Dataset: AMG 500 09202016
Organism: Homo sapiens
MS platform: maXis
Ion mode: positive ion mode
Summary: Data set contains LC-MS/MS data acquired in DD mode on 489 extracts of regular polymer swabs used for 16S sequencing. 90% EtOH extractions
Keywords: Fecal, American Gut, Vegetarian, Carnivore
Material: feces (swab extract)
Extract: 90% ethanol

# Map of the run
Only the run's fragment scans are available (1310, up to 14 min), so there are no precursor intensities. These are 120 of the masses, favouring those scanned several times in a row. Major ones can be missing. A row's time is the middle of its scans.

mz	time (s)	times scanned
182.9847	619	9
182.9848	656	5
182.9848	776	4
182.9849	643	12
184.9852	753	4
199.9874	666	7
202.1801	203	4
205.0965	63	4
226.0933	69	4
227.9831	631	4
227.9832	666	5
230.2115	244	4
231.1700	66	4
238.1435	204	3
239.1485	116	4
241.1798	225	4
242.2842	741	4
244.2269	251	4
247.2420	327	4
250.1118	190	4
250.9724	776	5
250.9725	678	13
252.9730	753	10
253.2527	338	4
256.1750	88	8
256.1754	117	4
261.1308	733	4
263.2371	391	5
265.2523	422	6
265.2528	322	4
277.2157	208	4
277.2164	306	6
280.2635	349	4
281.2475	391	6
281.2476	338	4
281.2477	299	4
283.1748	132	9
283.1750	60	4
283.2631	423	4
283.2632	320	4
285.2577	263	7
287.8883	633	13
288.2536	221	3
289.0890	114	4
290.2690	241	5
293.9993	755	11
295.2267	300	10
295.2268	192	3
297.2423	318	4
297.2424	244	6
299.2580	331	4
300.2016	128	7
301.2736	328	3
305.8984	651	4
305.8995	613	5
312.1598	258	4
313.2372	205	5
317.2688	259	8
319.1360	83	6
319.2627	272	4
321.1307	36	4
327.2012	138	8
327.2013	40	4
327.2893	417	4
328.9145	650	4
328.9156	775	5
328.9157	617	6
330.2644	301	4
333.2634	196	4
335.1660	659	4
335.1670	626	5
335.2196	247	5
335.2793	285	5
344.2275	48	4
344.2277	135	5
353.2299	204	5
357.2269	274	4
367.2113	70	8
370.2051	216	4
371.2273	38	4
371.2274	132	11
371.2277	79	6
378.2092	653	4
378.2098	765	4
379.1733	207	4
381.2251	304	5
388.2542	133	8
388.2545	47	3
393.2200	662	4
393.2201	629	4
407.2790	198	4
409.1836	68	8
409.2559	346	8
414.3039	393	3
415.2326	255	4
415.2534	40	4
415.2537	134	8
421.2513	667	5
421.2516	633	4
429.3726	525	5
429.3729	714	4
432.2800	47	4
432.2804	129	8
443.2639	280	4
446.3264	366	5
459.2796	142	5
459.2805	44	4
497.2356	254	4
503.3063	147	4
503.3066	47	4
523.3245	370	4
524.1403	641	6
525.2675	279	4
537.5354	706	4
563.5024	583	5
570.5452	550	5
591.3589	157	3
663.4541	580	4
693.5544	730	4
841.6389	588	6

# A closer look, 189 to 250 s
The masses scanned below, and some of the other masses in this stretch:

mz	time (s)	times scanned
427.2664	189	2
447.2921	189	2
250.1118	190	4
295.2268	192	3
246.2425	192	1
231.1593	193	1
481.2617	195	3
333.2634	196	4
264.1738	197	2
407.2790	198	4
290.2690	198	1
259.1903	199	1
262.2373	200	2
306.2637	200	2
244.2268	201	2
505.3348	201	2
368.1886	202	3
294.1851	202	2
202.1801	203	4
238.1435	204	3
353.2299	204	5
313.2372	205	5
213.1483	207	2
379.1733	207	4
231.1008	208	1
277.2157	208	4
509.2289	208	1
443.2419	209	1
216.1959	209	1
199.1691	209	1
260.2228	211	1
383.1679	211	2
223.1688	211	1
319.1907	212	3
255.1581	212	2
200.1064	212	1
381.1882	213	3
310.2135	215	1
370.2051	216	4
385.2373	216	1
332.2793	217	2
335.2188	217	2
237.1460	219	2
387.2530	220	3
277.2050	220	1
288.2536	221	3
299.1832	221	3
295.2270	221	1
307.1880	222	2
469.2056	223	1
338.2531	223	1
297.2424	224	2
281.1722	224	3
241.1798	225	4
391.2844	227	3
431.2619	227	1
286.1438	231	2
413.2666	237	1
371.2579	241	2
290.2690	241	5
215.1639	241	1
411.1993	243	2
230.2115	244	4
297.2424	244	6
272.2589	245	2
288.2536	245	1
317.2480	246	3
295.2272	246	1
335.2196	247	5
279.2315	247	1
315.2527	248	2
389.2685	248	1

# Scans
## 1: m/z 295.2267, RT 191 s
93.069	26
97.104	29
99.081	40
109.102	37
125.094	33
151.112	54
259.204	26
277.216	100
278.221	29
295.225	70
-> The ion is C18H31O3+.
Peaks:
  295.225 = C18H31O3+ precursor
  277.216 = C18H29O2+ (H2O lost)
  259.204 = C18H27O+ (2 H2O lost)
  151.112 = C10H15O+
  99.081 = C6H11O+
  93.069 = C7H9+

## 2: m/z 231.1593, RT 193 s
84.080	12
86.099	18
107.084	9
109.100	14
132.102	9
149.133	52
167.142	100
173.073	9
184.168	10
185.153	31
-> Neutral losses: CH2O2 to 185.153, CH2O2 + H2O to 167.142. Fragments with one fitting formula: 167.142 C11H19O+, 84.080 C5H10N+.

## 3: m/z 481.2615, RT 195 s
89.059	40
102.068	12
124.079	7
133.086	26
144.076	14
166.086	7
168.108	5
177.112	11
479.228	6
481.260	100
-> Fragments with one fitting formula: 166.086 C9H12NO2+, 144.076 C5H10N3O2+, 133.086 C6H13O3+, 89.059 C4H9O2+. Possible markers: 133.086 (polyethylene glycol unit), 89.059 (polyethylene glycol unit).

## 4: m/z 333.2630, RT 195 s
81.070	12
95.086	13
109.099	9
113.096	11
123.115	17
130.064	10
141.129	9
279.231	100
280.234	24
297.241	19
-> Ion C18H37O5+, likely [M+H]+ of C18H36O5; structure open. Class: Fatty Acyls.
Peaks:
  297.241 = C18H33O3+ (2 H2O lost)
  279.231 = C18H31O2+ (3 H2O lost)
  123.115 = C9H15+
  113.096 = C7H13O+
  95.086 = C7H11+
  81.070 = C6H9+

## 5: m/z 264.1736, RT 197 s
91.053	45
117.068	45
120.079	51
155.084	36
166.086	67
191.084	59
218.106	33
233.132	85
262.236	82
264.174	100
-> The ion is C19H22N+. This scan alone may not settle the call. Much of the strong signal is not assigned to this ion.

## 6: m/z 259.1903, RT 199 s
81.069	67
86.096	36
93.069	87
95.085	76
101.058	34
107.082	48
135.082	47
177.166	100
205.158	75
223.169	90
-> Neutral losses: 2 H2O to 223.169, 3 H2O to 205.158. Fragments with one fitting formula: 95.085 C7H11+, 86.096 C5H12N+. Possible markers: 86.096 (leucine or isoleucine immonium).

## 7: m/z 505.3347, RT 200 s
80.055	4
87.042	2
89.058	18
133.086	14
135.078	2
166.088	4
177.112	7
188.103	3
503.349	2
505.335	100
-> The ion is C29H46NO6+. The selected precursor is its M+1 isotope peak.

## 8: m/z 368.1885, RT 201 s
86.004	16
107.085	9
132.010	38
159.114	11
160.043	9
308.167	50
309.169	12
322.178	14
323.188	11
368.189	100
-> Ion formula probably C19H30NO4S+. This scan alone may not settle the call.

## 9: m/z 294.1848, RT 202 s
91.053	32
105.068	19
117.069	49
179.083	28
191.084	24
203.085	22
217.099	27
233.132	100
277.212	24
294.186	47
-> The ion is C20H24NO+. Class: Dibenzocycloheptenes.
Peaks:
  294.186 = C20H24NO+ precursor
  233.132 = C18H17+ (C2H7NO lost)
  217.099 = C17H13+
  191.084 = C15H11+
  117.069 = C9H9+
  91.053 = C7H7+

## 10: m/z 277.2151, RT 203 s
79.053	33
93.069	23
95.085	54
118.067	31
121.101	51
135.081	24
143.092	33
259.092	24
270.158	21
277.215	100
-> The ion is C18H29O2+. This scan alone may not settle the call. Much of the strong signal is not assigned to this ion.

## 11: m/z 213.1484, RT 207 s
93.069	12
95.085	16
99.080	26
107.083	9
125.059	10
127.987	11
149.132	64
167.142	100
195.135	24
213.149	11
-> The ion is C12H21O3+.
Peaks:
  213.149 = C12H21O3+ precursor
  167.142 = C11H19O+ (CH2O2 lost)
  149.132 = C11H17+ (CH2O2 + H2O lost)
  125.059 = C7H9O2+ (C5H12O lost)
  99.080 = C6H11O+
  95.085 = C7H11+
  93.069 = C7H9+

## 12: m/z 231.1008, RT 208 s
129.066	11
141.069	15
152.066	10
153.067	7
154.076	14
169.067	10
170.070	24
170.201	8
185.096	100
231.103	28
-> Ion formula probably C14H15O3+. This spectrum alone may not be enough to confirm it.
Peaks:
  231.103 = C14H15O3+ precursor
  185.096 = C13H13O+ (CH2O2 lost)
  154.076 = C12H10+•
  141.069 = C11H9+ (C3H6O3 lost)

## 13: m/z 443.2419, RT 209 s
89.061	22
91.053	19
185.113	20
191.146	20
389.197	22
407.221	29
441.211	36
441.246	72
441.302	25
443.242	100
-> Fragments with one fitting formula: 91.053 C7H7+. Possible markers: 91.053 (benzyl or tropylium).

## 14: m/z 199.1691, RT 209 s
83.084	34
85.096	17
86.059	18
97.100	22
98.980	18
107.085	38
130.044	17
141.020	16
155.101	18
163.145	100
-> Fragments with one fitting formula: 97.100 C7H13+.

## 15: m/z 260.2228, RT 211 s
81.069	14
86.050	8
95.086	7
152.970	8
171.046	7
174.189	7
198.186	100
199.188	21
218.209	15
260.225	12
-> Ion formula probably C14H30NO3+. This scan alone may not settle the call.

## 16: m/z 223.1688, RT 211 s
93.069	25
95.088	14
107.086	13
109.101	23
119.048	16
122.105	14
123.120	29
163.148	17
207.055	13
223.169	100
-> The ion is C14H23O2+.

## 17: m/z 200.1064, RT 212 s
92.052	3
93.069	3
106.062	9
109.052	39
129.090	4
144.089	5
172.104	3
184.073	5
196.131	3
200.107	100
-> Ion C13H14NO+, likely [M+H]+ of C13H13NO; structure open.
Peaks:
  200.107 = C13H14NO+ precursor
  109.052 = C6H7NO+•
  93.069 = C7H9+

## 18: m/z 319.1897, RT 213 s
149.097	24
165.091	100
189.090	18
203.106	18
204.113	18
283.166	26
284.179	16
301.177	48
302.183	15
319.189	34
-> The ion is C19H27O4+.

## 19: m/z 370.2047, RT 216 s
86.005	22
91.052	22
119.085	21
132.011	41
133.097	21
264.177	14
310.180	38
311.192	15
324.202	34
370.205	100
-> Fragments with one fitting formula: 133.097 C5H13N2O2+, 119.085 C9H11+.

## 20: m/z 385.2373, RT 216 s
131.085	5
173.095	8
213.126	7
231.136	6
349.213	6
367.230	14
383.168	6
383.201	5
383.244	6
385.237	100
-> Ion C24H33O4+, likely [M+H]+ of C24H32O4; structure open.

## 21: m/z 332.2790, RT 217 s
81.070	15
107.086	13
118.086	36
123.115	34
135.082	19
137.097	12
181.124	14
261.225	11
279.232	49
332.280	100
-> Ion formula probably C18H38NO4+. This scan alone may not settle the call.

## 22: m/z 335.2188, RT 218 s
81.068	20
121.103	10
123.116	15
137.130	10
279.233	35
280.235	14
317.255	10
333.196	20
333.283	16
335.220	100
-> Fragments with one fitting formula: 123.116 C9H15+.

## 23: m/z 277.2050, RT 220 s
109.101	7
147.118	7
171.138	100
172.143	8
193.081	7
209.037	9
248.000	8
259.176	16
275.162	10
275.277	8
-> Unassigned.

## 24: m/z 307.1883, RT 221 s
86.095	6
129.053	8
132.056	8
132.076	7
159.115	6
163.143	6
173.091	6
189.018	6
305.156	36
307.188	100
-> Fragments with one fitting formula: 163.143 C7H19N2O2+.

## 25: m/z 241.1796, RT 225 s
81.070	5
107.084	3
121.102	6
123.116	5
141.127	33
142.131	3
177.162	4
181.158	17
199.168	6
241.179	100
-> Ion C14H25O3+, likely [M+H]+ of C14H24O3; structure open.
Peaks:
  241.179 = C14H25O3+ precursor
  199.168 = C12H23O2+ (C2H2O lost)
  181.158 = C12H21O+ (C2H4O2 lost)
  141.127 = C9H17O+
  123.116 = C9H15+
  107.084 = C8H11+
  81.070 = C6H9+
Ranked candidates for C14H24O3 [M+H]+:
  CCCCCCCCC(=O)CC1CCC(=O)O1 (in silico), p=0.19
  other, p=0.81

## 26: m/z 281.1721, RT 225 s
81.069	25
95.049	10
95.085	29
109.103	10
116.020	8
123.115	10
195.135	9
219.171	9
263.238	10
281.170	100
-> Fragments with one fitting formula: 95.085 C7H11+.

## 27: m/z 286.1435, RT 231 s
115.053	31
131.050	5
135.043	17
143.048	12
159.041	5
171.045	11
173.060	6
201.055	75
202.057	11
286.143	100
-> The ion is C17H20NO3+. This scan alone may not settle the call.
Peaks:
  286.143 = C17H20NO3+ precursor
  201.055 = C12H9O3+ (C5H11N lost)
  143.048 = C10H7O+
  135.043 = C8H7O2+
  115.053 = C9H7+

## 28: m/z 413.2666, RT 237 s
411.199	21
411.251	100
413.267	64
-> The ion is C24H38NaO4+.

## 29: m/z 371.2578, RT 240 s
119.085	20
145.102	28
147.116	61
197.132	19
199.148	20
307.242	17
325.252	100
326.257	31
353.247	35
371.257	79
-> The ion is C24H35O3+. Class: Steroids and steroid derivatives.
Peaks:
  371.257 = C24H35O3+ precursor
  353.247 = C24H33O2+ (H2O lost)
  325.252 = C23H33O+ (CH2O2 lost)
  307.242 = C23H31+ (CH2O2 + H2O lost)
  199.148 = C15H19+
  197.132 = C15H17+
  147.116 = C11H15+
  119.085 = C9H11+

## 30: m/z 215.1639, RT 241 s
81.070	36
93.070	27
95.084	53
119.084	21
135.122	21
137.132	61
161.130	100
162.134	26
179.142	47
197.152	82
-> The ion is C12H23O3+. Another ion of the same compound would help confirm this.
Peaks:
  197.152 = C12H21O2+ (H2O lost)
  179.142 = C12H19O+ (2 H2O lost)
  137.132 = C10H17+ (C2H6O3 lost)
  119.084 = C9H11+
  93.070 = C7H9+
  81.070 = C6H9+

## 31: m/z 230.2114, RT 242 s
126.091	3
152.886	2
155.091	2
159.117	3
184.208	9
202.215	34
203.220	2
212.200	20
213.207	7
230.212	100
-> Ion C13H28NO2+, likely [M+H]+ of C13H27NO2; structure open.
Peaks:
  230.212 = C13H28NO2+ precursor
  212.200 = C13H26NO+ (H2O lost)
  202.215 = C12H28NO+ (CO lost)
  126.091 = C7H12NO+

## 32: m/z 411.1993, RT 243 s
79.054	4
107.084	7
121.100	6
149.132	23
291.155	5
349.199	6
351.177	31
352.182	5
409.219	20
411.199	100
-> Ion C19H32NaO8+, likely [M+Na]+ of C19H32O8; structure open. Class: Carboxylic acids and derivatives.
Peaks:
  411.199 = C19H32NaO8+ precursor
  351.177 = C17H28NaO6+ (C2H4O2 lost)
  291.155 = C15H24NaO4+
  149.132 = C11H17+
  121.100 = C9H13+
  107.084 = C8H11+
  79.054 = C6H7+

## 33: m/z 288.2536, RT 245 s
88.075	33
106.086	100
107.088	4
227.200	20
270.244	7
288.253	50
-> [M+H]+ of C16H33NO3: Lauryl diethanolamide, CCCCCCCCCCCC(=O)N(CCO)CCO, or an isomer much like it.
Peaks:
  288.253 = C16H34NO3+ precursor
  227.200 = C14H27O2+ (C2H7NO lost)
  106.086 = C4H12NO2+
  88.075 = C4H10NO+
Ranked candidates for C16H33NO3 [M+H]+:
  Lauryl diethanolamide, CCCCCCCCCCCC(=O)N(CCO)CCO, p=0.16
  other, p=0.84

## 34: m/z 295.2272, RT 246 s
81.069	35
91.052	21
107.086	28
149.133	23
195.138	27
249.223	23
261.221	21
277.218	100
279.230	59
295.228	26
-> The ion is C18H31O3+.

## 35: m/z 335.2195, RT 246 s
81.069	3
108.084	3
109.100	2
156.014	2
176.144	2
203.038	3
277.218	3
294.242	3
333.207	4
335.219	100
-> The ion is C18H32NaO4+. Another ion of the same compound would help confirm this.

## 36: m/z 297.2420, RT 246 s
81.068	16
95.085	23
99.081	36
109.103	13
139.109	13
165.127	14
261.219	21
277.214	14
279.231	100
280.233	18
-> The ion is C18H33O3+.
Peaks:
  279.231 = C18H31O2+ (H2O lost)
  261.219 = C18H29O+ (2 H2O lost)
  165.127 = C11H17O+
  99.081 = C6H11O+
  95.085 = C7H11+

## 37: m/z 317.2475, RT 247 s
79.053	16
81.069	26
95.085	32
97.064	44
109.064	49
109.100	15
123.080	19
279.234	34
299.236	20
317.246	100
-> The ion is C21H33O2+.
Peaks:
  317.246 = C21H33O2+ precursor
  299.236 = C21H31O+ (H2O lost)
  123.080 = C8H11O+
  109.100 = C8H13+
  109.064 = C7H9O+
  97.064 = C6H9O+
  95.085 = C7H11+
  81.069 = C6H9+
Ranked candidates for C21H32O2 [M+H]+:
  20-hydroxypregn-4-en-3-one, CC(O)C1CCC2C3CCC4=CC(=O)CCC4(C)C3CCC12C, p=0.25
  Calusterone, CC1CC2=CC(=O)CCC2(C)C2CCC3(C)C(CCC3(C)O)C12, p=0.10
  CCC1(O)CCC2C3CCC4CC(=O)C=CC4(C)C3CCC21C, p=0.08
  other, p=0.57

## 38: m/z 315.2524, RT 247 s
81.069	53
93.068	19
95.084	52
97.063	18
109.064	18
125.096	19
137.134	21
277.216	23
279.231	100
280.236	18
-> The ion is C18H35O4+.
Peaks:
  279.231 = C18H31O2+ (2 H2O lost)
  125.096 = C8H13O+
  109.064 = C7H9O+
  81.069 = C6H9+

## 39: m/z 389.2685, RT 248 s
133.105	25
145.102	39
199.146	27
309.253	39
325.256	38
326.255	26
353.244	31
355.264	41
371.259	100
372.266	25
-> Ion C24H37O4+, likely [M+H]+ of C24H36O4; structure open.

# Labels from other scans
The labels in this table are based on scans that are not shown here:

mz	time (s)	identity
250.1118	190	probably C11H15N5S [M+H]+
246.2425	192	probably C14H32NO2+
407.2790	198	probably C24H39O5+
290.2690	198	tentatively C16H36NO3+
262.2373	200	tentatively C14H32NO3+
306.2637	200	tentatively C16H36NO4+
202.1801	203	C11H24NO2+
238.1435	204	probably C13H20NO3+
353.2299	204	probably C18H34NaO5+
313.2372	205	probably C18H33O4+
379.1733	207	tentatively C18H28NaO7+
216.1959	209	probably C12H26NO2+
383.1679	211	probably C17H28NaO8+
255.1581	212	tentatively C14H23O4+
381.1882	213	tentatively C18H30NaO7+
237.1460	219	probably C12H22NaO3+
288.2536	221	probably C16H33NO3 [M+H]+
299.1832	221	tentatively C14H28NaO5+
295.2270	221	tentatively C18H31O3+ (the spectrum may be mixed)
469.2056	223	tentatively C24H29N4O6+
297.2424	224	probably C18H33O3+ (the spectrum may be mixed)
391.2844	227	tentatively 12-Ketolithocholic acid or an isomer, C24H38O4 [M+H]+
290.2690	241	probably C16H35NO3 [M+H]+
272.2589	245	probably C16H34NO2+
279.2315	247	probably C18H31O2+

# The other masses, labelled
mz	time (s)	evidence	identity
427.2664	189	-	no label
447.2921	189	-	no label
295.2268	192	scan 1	C18H31O3+
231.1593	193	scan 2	no label
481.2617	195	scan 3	no label
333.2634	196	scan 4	probably C18H36O5 [M+H]+
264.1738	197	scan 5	probably C19H22N+ (the spectrum may be mixed)
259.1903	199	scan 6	no label
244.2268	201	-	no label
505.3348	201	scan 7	perhaps an isotope peak of C29H46NO6+
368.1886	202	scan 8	tentatively C19H30NO4S+
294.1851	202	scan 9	C20H24NO+
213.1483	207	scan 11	C12H21O3+
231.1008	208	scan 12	tentatively C14H15O3+
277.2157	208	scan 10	probably C18H29O2+ (the spectrum may be mixed)
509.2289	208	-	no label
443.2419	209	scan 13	no label
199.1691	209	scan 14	no label
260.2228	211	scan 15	tentatively C14H30NO3+
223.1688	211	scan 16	probably C14H23O2+
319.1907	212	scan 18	probably C19H27O4+
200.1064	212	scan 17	probably C13H13NO [M+H]+
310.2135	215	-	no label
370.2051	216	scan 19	no label
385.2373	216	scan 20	probably C24H32O4 [M+H]+
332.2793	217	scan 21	tentatively C18H38NO4+
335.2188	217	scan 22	no label
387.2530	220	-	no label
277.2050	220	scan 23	no label
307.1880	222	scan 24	no label
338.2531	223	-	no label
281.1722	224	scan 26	no label
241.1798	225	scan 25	probably C14H24O3 [M+H]+
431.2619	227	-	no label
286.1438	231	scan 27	probably C17H20NO3+
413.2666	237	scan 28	probably C24H38NaO4+
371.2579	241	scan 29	C24H35O3+
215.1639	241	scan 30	probably C12H23O3+
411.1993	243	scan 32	probably C19H32O8 [M+Na]+
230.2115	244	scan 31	probably C13H27NO2 [M+H]+
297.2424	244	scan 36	C18H33O3+
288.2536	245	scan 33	Lauryl diethanolamide or an isomer, C16H33NO3 [M+H]+, usually a lab contaminant
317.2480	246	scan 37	C21H33O2+
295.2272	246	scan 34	probably C18H31O3+
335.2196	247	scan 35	probably C18H32NaO4+
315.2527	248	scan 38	C18H35O4+
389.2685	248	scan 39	probably C24H36O4 [M+H]+